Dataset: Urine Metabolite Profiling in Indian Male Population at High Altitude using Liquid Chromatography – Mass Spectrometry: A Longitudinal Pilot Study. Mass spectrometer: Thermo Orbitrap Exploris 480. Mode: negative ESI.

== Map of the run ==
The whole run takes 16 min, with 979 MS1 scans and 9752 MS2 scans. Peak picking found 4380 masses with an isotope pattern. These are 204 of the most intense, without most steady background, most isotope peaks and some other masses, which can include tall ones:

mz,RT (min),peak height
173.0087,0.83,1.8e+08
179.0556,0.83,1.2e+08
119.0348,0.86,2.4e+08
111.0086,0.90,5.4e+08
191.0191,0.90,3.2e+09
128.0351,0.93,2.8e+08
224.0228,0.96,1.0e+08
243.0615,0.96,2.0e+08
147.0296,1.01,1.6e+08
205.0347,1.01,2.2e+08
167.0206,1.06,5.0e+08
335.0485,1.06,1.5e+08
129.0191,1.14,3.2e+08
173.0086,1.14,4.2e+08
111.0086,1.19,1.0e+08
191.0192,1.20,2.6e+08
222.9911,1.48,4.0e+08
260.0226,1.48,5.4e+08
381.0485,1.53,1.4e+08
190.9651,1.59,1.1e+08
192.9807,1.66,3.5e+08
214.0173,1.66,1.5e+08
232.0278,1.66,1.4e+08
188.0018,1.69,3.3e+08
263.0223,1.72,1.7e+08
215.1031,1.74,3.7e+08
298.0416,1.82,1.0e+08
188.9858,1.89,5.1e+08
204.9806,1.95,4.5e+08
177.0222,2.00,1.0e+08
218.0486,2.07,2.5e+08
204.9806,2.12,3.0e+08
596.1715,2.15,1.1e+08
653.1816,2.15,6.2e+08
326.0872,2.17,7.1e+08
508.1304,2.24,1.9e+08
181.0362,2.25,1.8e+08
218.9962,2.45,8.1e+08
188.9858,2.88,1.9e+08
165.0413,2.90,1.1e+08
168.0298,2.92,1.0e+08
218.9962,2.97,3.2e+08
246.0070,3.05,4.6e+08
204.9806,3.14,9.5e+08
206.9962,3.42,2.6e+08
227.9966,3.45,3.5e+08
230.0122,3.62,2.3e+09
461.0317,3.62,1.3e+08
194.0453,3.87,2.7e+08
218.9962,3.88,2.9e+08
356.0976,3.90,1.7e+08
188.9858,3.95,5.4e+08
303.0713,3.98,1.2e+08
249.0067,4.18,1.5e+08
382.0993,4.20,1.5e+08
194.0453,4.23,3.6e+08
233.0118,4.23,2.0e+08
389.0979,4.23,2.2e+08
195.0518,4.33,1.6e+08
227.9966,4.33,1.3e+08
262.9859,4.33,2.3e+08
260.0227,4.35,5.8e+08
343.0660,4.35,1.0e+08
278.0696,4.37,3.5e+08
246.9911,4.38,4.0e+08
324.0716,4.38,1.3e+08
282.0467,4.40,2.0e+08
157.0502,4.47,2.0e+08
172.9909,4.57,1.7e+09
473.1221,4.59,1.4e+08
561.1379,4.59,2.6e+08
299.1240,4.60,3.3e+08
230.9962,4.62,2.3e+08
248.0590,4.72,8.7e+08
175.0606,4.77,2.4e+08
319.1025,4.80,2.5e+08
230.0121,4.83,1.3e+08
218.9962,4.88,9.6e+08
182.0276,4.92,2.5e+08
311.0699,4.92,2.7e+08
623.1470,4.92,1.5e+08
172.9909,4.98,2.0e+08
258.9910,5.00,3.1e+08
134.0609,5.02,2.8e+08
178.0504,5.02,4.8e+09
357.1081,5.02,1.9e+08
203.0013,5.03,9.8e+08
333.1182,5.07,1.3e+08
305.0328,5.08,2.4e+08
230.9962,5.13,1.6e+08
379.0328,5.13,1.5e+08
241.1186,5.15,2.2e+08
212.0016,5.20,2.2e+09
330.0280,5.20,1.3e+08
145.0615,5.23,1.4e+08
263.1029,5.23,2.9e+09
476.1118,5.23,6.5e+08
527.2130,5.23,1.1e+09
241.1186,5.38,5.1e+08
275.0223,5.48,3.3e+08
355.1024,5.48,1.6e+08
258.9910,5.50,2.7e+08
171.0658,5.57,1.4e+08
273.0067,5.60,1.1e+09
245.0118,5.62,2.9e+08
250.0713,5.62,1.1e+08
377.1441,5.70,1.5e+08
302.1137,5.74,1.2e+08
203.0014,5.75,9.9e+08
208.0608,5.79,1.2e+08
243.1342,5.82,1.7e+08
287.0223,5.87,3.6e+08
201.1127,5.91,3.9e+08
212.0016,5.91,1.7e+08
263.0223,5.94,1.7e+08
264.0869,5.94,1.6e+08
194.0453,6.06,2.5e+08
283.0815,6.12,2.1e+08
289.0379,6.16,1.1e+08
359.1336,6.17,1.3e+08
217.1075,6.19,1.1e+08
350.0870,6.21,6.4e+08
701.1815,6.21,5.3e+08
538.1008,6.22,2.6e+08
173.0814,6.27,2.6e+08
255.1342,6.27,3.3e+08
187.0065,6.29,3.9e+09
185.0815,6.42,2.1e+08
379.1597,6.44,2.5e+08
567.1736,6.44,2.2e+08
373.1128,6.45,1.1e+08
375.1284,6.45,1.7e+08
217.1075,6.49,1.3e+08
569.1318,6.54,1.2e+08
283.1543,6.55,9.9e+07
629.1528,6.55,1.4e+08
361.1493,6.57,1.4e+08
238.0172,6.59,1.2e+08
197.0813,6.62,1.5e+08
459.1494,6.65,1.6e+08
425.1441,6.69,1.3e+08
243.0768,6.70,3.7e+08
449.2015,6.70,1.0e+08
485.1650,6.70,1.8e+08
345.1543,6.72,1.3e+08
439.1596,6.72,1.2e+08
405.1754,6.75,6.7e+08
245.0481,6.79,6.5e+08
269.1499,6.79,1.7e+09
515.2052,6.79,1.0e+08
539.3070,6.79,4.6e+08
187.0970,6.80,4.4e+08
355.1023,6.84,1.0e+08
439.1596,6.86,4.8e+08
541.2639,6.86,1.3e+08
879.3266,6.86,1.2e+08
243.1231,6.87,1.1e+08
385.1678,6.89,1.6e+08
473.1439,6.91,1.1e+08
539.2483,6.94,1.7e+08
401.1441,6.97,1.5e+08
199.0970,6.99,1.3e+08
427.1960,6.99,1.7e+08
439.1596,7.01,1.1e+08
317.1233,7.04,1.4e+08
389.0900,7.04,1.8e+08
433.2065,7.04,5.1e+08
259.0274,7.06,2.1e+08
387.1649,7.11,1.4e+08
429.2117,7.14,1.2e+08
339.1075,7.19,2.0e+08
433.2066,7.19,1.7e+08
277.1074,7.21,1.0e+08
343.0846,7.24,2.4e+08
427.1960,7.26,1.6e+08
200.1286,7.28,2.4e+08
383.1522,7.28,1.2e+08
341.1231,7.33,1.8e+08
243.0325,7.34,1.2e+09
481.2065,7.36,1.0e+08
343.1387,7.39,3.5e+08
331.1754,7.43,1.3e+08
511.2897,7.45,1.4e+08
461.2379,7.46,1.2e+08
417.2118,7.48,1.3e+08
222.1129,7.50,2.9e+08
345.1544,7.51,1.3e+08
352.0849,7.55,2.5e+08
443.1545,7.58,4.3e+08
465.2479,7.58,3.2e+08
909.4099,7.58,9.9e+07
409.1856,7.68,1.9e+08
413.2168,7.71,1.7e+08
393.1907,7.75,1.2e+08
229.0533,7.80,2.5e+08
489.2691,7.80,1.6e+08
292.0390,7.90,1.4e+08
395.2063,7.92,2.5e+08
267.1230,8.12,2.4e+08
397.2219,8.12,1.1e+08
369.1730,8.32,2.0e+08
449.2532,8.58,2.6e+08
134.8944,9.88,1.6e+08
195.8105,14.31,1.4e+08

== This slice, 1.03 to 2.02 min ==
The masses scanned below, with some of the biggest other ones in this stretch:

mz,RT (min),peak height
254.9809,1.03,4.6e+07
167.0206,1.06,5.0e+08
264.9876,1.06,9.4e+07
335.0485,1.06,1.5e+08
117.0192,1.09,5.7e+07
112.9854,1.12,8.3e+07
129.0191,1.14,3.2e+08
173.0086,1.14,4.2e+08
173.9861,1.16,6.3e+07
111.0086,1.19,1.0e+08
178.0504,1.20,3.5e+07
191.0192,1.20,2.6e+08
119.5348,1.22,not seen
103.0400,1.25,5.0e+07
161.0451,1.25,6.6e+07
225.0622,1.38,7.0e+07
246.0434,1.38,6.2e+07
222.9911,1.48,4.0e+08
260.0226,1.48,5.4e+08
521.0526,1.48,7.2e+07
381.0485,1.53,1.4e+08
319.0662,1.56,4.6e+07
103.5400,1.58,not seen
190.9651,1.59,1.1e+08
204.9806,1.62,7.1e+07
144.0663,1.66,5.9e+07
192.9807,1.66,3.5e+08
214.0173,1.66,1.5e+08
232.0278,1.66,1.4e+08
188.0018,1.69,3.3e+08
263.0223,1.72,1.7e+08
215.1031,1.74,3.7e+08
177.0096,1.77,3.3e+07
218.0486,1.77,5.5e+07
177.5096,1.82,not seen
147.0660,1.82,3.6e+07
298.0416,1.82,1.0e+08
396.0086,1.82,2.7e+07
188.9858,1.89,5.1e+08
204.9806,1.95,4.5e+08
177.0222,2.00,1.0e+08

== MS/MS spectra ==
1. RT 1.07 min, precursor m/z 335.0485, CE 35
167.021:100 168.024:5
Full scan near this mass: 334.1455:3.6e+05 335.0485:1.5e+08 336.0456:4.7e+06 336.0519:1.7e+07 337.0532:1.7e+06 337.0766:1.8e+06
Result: Ion formula C10H7N8O6-; adduct and structure open. (p = 0.97).
Annotated peaks: m/z 167.021 C5H3N4O3- (C5H4N4O3 lost)

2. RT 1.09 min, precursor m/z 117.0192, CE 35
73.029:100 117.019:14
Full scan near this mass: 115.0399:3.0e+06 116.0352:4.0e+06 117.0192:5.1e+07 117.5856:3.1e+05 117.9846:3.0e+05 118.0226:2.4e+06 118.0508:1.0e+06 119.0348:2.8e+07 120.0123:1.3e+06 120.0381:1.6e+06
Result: [M-H]- of C4H6O4, probably Succinic acid, O=C(O)CCC(=O)O. (p = 0.73).
Annotated peaks: m/z 73.029 C3H5O2- (CO2 lost); m/z 117.019 C4H5O4- precursor
Ranked candidates for C4H6O4 [M-H]-: Succinic acid, O=C(O)CCC(=O)O: 73%; not listed: 27%

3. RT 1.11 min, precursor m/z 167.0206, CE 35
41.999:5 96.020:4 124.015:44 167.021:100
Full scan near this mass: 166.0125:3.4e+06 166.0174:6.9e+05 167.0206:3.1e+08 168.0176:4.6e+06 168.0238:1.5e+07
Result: Level 2: Uric acid | C5H4N4O3 | [M-H]- | n1c(O)[nH]c2nc(O)nc(O)c12. Compound class: Imidazopyrimidines.
Annotated peaks: m/z 41.999 CNO- (C4H3N3O2 lost); m/z 96.020 C3H2N3O- (C2HNO2 lost); m/z 124.015 C4H2N3O2- (HNCO lost); m/z 167.021 C5H3N4O3- precursor

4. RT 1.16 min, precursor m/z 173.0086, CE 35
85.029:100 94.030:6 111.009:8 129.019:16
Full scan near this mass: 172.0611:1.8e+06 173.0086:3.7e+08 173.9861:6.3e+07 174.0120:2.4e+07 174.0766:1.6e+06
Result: [M-H]- of C6H6O6, probably Aconitic acid, O=C(O)C=C(CC(=O)O)C(=O)O. (p = 0.87). Class: Carboxylic acids and derivatives.
Annotated peaks: m/z 85.029 C4H5O2- (C2O4 lost); m/z 111.009 C5H3O3- (CH2O3 lost); m/z 129.019 C5H5O4- (CO2 lost)
Ranked candidates for C6H6O6 [M-H]-: Aconitic acid, O=C(O)C=C(CC(=O)O)C(=O)O: 87%; not listed: 13%

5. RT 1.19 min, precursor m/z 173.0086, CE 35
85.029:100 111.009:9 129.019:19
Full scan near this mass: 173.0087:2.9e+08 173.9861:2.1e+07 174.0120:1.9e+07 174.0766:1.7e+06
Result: [M-H]- of C6H6O6, probably Aconitic acid, O=C(O)C=C(CC(=O)O)C(=O)O. (p = 0.88). Class: Carboxylic acids and derivatives.
Annotated peaks: m/z 85.029 C4H5O2- (C2O4 lost); m/z 111.009 C5H3O3- (CH2O3 lost); m/z 129.019 C5H5O4- (CO2 lost)
Ranked candidates for C6H6O6 [M-H]-: Aconitic acid, O=C(O)C=C(CC(=O)O)C(=O)O: 88%; not listed: 12%

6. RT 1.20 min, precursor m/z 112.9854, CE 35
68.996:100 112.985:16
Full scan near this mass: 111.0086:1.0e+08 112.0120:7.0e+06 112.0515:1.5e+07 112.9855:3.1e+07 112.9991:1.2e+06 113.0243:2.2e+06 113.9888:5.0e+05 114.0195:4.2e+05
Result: [M-H]- of C2HF3O2, probably Trifluoroacetic acid, O=C(O)C(F)(F)F. (p = 0.82). Class: Carboxylic acids and derivatives.
Annotated peaks: m/z 68.996 CF3- (CO2 lost); m/z 112.985 C2F3O2- precursor
Ranked candidates for C2HF3O2 [M-H]-: Trifluoroacetic acid, O=C(O)C(F)(F)F: 82%; not listed: 18%

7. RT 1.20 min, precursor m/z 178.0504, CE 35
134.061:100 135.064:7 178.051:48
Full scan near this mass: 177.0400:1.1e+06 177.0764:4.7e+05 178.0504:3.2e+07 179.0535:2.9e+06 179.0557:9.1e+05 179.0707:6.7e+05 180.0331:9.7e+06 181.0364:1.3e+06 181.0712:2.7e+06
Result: [M-H]- of C9H9NO3; best candidate, uncertain: Hippuric acid, O=C(O)CNC(=O)c1ccccc1. (p = 0.69).
Annotated peaks: m/z 134.061 C8H8NO- (CO2 lost); m/z 178.051 C9H8NO3- precursor
Ranked candidates for C9H9NO3 [M-H]-: Hippuric acid, O=C(O)CNC(=O)c1ccccc1: 69%; not listed: 31%

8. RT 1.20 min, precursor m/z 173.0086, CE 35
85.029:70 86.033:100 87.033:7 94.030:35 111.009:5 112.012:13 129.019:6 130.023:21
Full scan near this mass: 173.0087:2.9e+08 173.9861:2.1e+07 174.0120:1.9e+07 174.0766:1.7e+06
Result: Ion formula C6H5O6-; adduct and structure open. Much of the strong signal is not assigned to this ion.

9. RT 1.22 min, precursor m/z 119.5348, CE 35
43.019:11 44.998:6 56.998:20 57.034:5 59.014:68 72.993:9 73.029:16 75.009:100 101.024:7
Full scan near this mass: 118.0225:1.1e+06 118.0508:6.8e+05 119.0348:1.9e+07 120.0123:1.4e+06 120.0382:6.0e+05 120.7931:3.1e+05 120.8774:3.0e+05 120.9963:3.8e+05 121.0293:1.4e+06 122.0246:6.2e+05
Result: Formula: undetermined. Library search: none.

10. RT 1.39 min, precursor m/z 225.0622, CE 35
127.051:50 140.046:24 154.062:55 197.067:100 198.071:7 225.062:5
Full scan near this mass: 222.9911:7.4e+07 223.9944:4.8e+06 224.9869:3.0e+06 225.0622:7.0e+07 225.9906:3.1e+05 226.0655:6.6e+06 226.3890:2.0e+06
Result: [M-H]- of C8H10N4O4, probably 5-Acetylamino-6-formylamino-3-methyluracil, CC(=O)Nc1c(NC=O)[nH]c(=O)n(C)c1=O. (p = 0.76). Class: Organonitrogen compounds.
Annotated peaks: m/z 127.051 C5H7N2O2- (C3H2N2O2 lost); m/z 140.046 C5H6N3O2- (C3H3NO2 lost); m/z 154.062 C6H8N3O2- (C2HNO2 lost); m/z 197.067 C7H9N4O3- (CO lost); m/z 225.062 C8H9N4O4- precursor
Ranked candidates for C8H10N4O4 [M-H]-: 5-Acetylamino-6-formylamino-3-methyluracil, CC(=O)Nc1c(NC=O)[nH]c(=O)n(C)c1=O: 76%; not listed: 24%

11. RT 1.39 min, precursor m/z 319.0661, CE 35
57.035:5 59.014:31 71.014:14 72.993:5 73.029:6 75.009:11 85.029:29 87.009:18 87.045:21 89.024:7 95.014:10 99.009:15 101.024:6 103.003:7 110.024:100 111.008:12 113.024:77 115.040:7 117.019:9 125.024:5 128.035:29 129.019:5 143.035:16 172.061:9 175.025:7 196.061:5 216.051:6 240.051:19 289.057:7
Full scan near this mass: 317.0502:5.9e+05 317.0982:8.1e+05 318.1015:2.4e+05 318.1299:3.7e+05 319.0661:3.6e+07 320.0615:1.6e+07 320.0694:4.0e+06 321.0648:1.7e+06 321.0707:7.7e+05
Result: Ion C12H15O10-, likely [M-H]- of C12H16O10; structure open. (p = 0.94). Class: Organooxygen compounds.
Annotated peaks: m/z 57.035 C3H5O-; m/z 59.014 C2H3O2-; m/z 71.014 C3H3O2-; m/z 72.993 C2HO3-; m/z 73.029 C3H5O2-; m/z 75.009 C2H3O3-; m/z 85.029 C4H5O2-; m/z 87.009 C3H3O3-; m/z 87.045 C4H7O2-; m/z 89.024 C3H5O3-; m/z 95.014 C5H3O2-; m/z 99.009 C4H3O3-; m/z 101.024 C4H5O3-; m/z 103.003 C3H3O4-; m/z 111.008 C5H3O3-; m/z 113.024 C5H5O3-; m/z 115.040 C5H7O3-; m/z 117.019 C4H5O4-; m/z 125.024 C6H5O3- (C6H10O7 lost); m/z 129.019 C5H5O4- (C7H10O6 lost); m/z 143.035 C6H7O4- (C6H8O6 lost); m/z 175.025 C6H7O6- (C6H8O4 lost); m/z 289.057 C11H13O9- (CH2O lost)

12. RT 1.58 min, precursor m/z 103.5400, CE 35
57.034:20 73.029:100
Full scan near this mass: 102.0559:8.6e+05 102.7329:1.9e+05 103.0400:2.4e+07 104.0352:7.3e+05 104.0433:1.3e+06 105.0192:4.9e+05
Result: Formula: undetermined. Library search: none.

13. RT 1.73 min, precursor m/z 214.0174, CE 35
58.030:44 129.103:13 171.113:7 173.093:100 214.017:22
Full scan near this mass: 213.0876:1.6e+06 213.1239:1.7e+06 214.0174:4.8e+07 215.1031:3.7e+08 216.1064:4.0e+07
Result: Ion formula C8H8NO4S-; adduct and structure open. Much of the strong signal is not assigned to this ion.

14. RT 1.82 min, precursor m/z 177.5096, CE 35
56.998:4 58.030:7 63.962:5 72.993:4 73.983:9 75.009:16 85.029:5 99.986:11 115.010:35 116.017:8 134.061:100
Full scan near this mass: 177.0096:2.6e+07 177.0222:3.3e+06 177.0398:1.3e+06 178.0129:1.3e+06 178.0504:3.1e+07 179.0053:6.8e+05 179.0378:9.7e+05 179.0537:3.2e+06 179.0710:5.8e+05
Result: Formula: undetermined. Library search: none.

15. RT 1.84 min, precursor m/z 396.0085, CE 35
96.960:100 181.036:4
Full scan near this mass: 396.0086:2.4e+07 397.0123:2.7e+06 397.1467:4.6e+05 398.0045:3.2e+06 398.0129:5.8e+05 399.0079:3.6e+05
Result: Reads as inorganic or metal-containing ion. (p = 0.80)

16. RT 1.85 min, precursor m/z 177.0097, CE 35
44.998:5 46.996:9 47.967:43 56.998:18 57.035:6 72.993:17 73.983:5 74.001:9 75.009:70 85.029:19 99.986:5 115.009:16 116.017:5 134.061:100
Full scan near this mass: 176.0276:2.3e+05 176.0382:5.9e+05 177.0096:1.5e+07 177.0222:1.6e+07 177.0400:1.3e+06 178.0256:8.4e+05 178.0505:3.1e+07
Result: Precursor loses C5H7NO3 to 47.967. Formula: undetermined. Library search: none. The spectrum may be mixed.

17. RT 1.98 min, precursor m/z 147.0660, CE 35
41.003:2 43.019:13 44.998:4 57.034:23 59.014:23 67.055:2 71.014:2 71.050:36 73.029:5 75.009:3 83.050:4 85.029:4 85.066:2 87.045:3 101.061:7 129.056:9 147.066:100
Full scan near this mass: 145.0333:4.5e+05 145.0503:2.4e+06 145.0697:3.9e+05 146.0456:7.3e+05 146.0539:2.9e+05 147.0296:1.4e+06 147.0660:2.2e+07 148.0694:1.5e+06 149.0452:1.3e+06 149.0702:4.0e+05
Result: Ion formula C6H11O4-; adduct and structure open. (p = 1.00).
Annotated peaks: m/z 41.003 C2HO- (C4H10O3 lost); m/z 43.019 C2H3O- (C4H8O3 lost); m/z 44.998 CHO2- (C5H10O2 lost); m/z 57.034 C3H5O- (C3H6O3 lost); m/z 59.014 C2H3O2- (C4H8O2 lost); m/z 67.055 C5H7- (CH4O4 lost); m/z 71.014 C3H3O2- (C3H8O2 lost); m/z 71.050 C4H7O- (C2H4O3 lost); m/z 73.029 C3H5O2- (C3H6O2 lost); m/z 75.009 C2H3O3- (C4H8O lost); m/z 83.050 C5H7O- (CH2O2 + H2O lost); m/z 85.029 C4H5O2- (C2H6O2 lost); m/z 85.066 C5H9O- (CH2O3 lost); m/z 87.045 C4H7O2- (C2H4O2 lost); m/z 101.061 C5H9O2- (CH2O2 lost); m/z 129.056 C6H9O3- (H2O lost); m/z 147.066 C6H11O4- precursor

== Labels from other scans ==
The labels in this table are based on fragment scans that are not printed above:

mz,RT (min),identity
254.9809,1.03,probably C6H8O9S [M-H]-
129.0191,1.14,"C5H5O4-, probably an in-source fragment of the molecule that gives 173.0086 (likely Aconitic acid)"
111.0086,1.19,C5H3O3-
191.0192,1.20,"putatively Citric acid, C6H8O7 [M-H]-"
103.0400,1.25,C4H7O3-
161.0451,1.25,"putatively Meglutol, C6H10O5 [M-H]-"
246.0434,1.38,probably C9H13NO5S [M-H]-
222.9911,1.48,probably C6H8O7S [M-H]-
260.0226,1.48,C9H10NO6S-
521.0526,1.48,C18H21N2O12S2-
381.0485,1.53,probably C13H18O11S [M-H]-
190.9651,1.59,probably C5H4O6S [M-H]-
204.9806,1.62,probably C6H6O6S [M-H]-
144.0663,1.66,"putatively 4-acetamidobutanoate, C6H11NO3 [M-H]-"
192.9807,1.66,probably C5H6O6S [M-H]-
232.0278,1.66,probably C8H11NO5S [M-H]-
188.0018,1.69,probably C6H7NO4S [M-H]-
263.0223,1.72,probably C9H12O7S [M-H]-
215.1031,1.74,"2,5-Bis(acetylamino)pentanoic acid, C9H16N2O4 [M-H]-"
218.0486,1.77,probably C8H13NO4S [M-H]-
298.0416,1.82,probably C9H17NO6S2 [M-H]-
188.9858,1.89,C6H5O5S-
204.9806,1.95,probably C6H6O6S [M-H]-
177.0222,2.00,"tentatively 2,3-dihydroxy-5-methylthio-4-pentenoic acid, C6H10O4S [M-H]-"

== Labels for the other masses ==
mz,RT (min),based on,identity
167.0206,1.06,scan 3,"putatively Uric acid, C5H4N4O3 [M-H]-"
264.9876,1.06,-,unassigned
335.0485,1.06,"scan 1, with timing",probably [2M-H]- of the molecule that gives 167.0206 (putatively Uric acid)
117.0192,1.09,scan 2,"likely Succinic acid, C4H6O4 [M-H]-"
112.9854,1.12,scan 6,"likely Trifluoroacetic acid, C2HF3O2 [M-H]-, usually a lab contaminant"
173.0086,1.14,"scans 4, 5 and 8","likely Aconitic acid, C6H6O6 [M-H]-"
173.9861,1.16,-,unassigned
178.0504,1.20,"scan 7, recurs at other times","tentatively Hippuric acid, C9H9NO3 [M-H]- (perhaps background, or a peak's tail)"
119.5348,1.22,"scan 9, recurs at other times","unassigned (perhaps background, or a peak's tail)"
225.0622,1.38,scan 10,"likely 5-Acetylamino-6-formylamino-3-methyluracil, C8H10N4O4 [M-H]-"
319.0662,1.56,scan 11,probably C12H16O10 [M-H]-
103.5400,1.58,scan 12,unassigned
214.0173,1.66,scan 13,probably C8H8NO4S- (the spectrum may be mixed)
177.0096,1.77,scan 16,unassigned
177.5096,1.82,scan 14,unassigned
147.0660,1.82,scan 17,C6H11O4-
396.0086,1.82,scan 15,probably an inorganic or metal-containing ion

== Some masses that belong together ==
- At 1.06 min, 2 masses probably come from one molecule, putatively Uric acid (C5H4N4O3): 167.0206 [M-H]- and 335.0485 [2M-H]-.
- At 1.14 min, 2 masses probably come from one molecule, likely Aconitic acid (C6H6O6): 173.0086 [M-H]- and 129.0191 fragment.